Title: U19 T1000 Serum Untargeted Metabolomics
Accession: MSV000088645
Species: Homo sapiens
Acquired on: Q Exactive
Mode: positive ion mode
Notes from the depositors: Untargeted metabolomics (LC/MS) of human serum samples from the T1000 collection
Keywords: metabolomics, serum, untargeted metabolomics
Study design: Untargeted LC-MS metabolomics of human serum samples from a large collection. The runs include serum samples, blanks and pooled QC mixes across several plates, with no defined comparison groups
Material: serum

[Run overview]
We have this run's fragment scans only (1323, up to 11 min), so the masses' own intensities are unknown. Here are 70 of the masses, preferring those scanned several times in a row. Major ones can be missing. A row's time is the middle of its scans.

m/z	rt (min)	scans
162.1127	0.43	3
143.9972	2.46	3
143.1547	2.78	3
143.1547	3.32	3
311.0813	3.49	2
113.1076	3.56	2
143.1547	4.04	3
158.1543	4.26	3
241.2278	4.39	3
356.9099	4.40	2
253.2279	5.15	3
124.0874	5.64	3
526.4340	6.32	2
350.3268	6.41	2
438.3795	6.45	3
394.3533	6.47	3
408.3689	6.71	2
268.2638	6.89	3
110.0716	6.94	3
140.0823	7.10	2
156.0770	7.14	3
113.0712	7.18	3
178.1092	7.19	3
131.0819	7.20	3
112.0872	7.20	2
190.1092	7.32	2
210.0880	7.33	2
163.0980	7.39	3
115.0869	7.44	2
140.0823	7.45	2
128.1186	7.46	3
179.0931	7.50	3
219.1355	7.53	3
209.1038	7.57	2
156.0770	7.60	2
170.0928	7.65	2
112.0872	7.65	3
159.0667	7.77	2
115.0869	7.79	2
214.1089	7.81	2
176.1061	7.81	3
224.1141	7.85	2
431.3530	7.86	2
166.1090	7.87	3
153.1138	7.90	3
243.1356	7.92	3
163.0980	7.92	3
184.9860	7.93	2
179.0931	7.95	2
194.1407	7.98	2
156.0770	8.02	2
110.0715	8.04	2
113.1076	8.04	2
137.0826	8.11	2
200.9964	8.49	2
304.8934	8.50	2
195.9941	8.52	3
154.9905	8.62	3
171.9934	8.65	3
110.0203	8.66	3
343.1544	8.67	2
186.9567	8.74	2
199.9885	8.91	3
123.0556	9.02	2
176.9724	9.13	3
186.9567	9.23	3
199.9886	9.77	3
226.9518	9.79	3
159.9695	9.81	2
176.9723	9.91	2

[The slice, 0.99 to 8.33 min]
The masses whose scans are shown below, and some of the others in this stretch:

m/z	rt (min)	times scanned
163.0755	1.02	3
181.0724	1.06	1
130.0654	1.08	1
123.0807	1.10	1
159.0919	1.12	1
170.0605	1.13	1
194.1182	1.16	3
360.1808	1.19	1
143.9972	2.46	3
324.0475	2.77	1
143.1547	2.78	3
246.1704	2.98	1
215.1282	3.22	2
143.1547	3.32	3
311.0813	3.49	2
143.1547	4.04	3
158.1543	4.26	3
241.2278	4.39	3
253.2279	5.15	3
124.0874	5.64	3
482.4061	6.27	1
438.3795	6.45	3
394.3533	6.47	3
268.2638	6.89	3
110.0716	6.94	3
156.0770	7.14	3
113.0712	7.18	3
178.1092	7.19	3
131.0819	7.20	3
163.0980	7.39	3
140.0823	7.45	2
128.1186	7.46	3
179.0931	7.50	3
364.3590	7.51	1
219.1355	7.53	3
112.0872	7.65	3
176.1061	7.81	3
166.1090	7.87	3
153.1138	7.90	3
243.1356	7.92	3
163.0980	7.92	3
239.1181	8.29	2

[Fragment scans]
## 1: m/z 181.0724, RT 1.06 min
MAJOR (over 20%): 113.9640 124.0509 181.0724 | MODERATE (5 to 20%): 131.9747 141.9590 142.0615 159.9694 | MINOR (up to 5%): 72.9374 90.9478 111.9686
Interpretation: The ion is C7H9N4O2+.

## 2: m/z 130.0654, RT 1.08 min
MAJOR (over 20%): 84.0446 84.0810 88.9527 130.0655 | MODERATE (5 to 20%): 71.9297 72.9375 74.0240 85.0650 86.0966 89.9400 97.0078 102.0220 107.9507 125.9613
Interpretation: Tentative composition C9H8N+. Possibly formed in the source.

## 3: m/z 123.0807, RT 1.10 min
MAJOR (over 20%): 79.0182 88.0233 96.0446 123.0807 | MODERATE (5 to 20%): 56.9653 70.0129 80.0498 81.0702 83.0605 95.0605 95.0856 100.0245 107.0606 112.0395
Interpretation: Precursor loses C2H2O to 81.0702. Assigned product ions: 81.0702 C6H9+, 79.0182 C5H3O+. Likely formula C8H10O ([M+H]+, ion C8H11O+).

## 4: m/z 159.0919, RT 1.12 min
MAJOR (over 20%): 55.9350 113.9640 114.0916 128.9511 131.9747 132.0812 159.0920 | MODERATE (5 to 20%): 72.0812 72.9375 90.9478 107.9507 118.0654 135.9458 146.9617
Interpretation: Precursor loses HCN to 132.0812. Tentative composition C10H11N2+. Much of the strong signal is not assigned to this ion.

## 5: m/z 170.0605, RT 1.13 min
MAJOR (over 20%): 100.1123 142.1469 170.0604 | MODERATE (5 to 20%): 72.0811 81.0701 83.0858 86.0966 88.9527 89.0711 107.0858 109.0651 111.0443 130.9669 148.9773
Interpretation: Tentative composition C11H8NO+. This ion alone may not settle the call. Much of the strong signal is not assigned to this ion.

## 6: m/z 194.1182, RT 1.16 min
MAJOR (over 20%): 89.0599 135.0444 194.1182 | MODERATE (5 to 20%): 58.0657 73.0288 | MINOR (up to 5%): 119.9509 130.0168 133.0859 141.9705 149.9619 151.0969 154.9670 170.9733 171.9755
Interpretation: Precursor loses C3H9N to 135.0444. Fragment formulas: 135.0444 C8H7O2+, 73.0288 C3H5O2+, 58.0657 C3H8N+. Tentative composition C11H16NO2+. (p = 0.66).
Candidates for C11H16NO2 [M]+, with the chance of each: (3-carboxyphenyl)methyl-trimethylazanium, C[N+](C)(C)Cc1cccc(C(=O)O)c1, p=40%; (4-carboxyphenyl)methyl-trimethylazanium, C[N+](C)(C)Cc1ccc(C(=O)O)cc1, p=5%; other, p=55%

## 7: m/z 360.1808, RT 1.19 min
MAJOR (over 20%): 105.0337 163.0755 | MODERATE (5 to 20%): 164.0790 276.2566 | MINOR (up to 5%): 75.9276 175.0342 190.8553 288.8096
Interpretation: Fragment formulas: 163.0755 C10H11O2+, 105.0337 C7H5O+. Tentatively Di(propylene glycol) dibenzoate, CC(COCC(C)OC(=O)c1ccccc1)OC(=O)c1ccccc1 (C20H22O5, [M+NH4]+). (p = 0.54).
Candidates for C20H22O5 [M+NH4]+, with the chance of each: Di(propylene glycol) dibenzoate, CC(COCC(C)OC(=O)c1ccccc1)OC(=O)c1ccccc1, p=54%; 2-(2-benzoyloxypropoxy)propyl benzoate, CC(COC(=O)c1ccccc1)OCC(C)OC(=O)c1ccccc1, p=14%; 2-(1-benzoyloxypropan-2-yloxy)propyl benzoate, CC(COC(=O)c1ccccc1)OC(C)COC(=O)c1ccccc1, p=6%; 3-(3-benzoyloxypropoxy)propyl benzoate, O=C(OCCCOCCCOC(=O)c1ccccc1)c1ccccc1, p=4%; other, p=22%

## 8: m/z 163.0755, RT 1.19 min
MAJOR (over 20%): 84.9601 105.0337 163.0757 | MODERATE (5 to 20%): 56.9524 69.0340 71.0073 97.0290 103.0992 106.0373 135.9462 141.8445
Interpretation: Likely formula C10H10O2 ([M+H]+, ion C10H11O2+). (p = 0.88).
Candidates for C10H10O2 [M+H]+, with the chance of each: 3-methyl-2,4-benzodioxepine, CC1OC=c2ccccc2=CO1, p=20%; Allyl benzoate, C=CCOC(=O)c1ccccc1, p=11%; Benzoylacetone, CC(=O)CC(=O)c1ccccc1, p=11%; other, p=58%

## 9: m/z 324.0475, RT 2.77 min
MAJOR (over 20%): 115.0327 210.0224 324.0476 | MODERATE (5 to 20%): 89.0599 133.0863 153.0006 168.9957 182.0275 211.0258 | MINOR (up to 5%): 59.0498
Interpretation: Likely formula C13H13N3O3S2 ([M+H]+, ion C13H14N3O3S2+). (p = 0.91)

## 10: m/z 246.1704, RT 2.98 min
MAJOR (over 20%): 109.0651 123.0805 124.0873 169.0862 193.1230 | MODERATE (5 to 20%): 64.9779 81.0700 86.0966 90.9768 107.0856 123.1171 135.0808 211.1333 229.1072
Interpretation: Fragments: 193.1230 C12H17O2+, 169.0862 C9H13O3+, 109.0651 C7H9O+. Likely formula C12H20O4 ([M+NH4]+, ion C12H24NO4+). (p = 0.94)

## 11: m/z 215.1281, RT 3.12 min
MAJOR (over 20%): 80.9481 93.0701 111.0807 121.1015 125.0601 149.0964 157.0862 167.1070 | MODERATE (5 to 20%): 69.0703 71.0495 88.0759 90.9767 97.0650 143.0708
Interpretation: Fragments: 167.1070 C10H15O2+, 157.0862 C8H13O3+, 125.0601 C7H9O2+, 121.1015 C9H13+, 111.0807 C7H11O+, 93.0701 C7H9+. Likely formula C11H18O4 ([M+H]+, ion C11H19O4+). (p = 0.92)

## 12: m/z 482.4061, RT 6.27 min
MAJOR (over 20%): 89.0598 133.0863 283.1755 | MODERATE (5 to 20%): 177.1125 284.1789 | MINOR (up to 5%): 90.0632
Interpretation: Likely formula C25H52O7 ([M+NH4]+, ion C25H56NO7+). (p = 0.92). Likely class: Organooxygen compounds.
Candidates for C25H52O7 [M+NH4]+, with the chance of each: CCCCCCCCCCCCCOCCOCCOCCOCCOCCOCCO, p=28%; CCCCCCCCCCCC(C)OCCOCCOCCOCCOCCOCCO (in silico), p=6%; other, p=66%

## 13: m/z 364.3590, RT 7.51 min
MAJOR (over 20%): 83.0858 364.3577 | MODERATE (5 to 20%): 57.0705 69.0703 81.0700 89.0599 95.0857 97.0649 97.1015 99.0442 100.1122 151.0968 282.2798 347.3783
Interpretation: Peaks explained: 100.1122 C6H14N+, 97.1015 C7H13+, 97.0649 C6H9O+, 83.0858 C6H11+, 81.0700 C6H9+, 57.0705 C4H9+. The ion is C24H46NO+. (p = 0.98)

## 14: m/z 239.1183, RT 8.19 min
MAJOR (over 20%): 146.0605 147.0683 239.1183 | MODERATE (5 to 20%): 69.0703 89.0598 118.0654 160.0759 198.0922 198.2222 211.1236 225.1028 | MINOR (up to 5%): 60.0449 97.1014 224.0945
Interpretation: Fragments: 211.1236 C14H15N2+, 198.0922 C13H12NO+, 146.0605 C9H8NO+, 69.0703 C5H9+. Tentative composition C15H15N2O+. (p = 0.59)

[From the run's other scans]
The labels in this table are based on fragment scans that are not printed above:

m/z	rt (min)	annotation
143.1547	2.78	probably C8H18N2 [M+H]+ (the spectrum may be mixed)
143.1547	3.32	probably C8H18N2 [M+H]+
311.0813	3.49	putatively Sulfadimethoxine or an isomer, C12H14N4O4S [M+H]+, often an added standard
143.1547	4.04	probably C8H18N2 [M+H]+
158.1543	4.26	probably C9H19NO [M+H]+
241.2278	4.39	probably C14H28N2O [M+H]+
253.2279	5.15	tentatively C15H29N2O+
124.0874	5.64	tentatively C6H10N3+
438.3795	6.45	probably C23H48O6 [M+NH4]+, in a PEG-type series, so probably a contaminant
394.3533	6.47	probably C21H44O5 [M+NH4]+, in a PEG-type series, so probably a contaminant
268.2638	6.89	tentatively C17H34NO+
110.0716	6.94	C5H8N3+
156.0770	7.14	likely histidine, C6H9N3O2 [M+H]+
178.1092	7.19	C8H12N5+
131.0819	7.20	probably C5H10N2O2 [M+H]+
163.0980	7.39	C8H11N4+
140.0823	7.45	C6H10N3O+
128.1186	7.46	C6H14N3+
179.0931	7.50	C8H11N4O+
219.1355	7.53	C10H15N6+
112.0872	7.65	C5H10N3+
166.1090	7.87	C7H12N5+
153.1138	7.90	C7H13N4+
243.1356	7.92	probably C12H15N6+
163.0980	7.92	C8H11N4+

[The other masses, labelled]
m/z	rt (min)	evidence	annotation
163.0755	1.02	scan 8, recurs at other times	probably C10H10O2 [M+H]+ (perhaps background, or a peak's tail)
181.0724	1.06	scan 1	probably C7H9N4O2+
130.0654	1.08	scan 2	tentatively C9H8N+
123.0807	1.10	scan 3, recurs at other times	probably C8H10O [M+H]+ (perhaps background, or a peak's tail)
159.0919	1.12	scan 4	tentatively C10H11N2+ (the spectrum may be mixed)
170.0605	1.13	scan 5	tentatively C11H8NO+ (the spectrum may be mixed)
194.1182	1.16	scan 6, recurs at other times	tentatively C11H16NO2+ (perhaps background, or a peak's tail)
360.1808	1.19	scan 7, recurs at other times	tentatively Di(propylene glycol) dibenzoate, C20H22O5 [M+NH4]+, usually a lab contaminant (perhaps background, or a peak's tail)
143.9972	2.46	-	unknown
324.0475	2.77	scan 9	probably C13H13N3O3S2 [M+H]+
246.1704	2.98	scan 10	probably C12H20O4 [M+NH4]+
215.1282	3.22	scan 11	probably C11H18O4 [M+H]+
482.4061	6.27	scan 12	probably C25H52O7 [M+NH4]+, in a PEG-type series, so probably a contaminant
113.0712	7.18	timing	probably [M+H-H2O]+ of the molecule that gives 131.0819 (C5H10N2O2)
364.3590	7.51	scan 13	C24H46NO+
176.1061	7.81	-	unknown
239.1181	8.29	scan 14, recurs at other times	tentatively C15H15N2O+ (perhaps background, or a peak's tail)

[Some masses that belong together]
- At 7.20 min, 2 masses probably come from one molecule, C5H10N2O2: 131.0819 [M+H]+ and 113.0712 [M+H-H2O]+.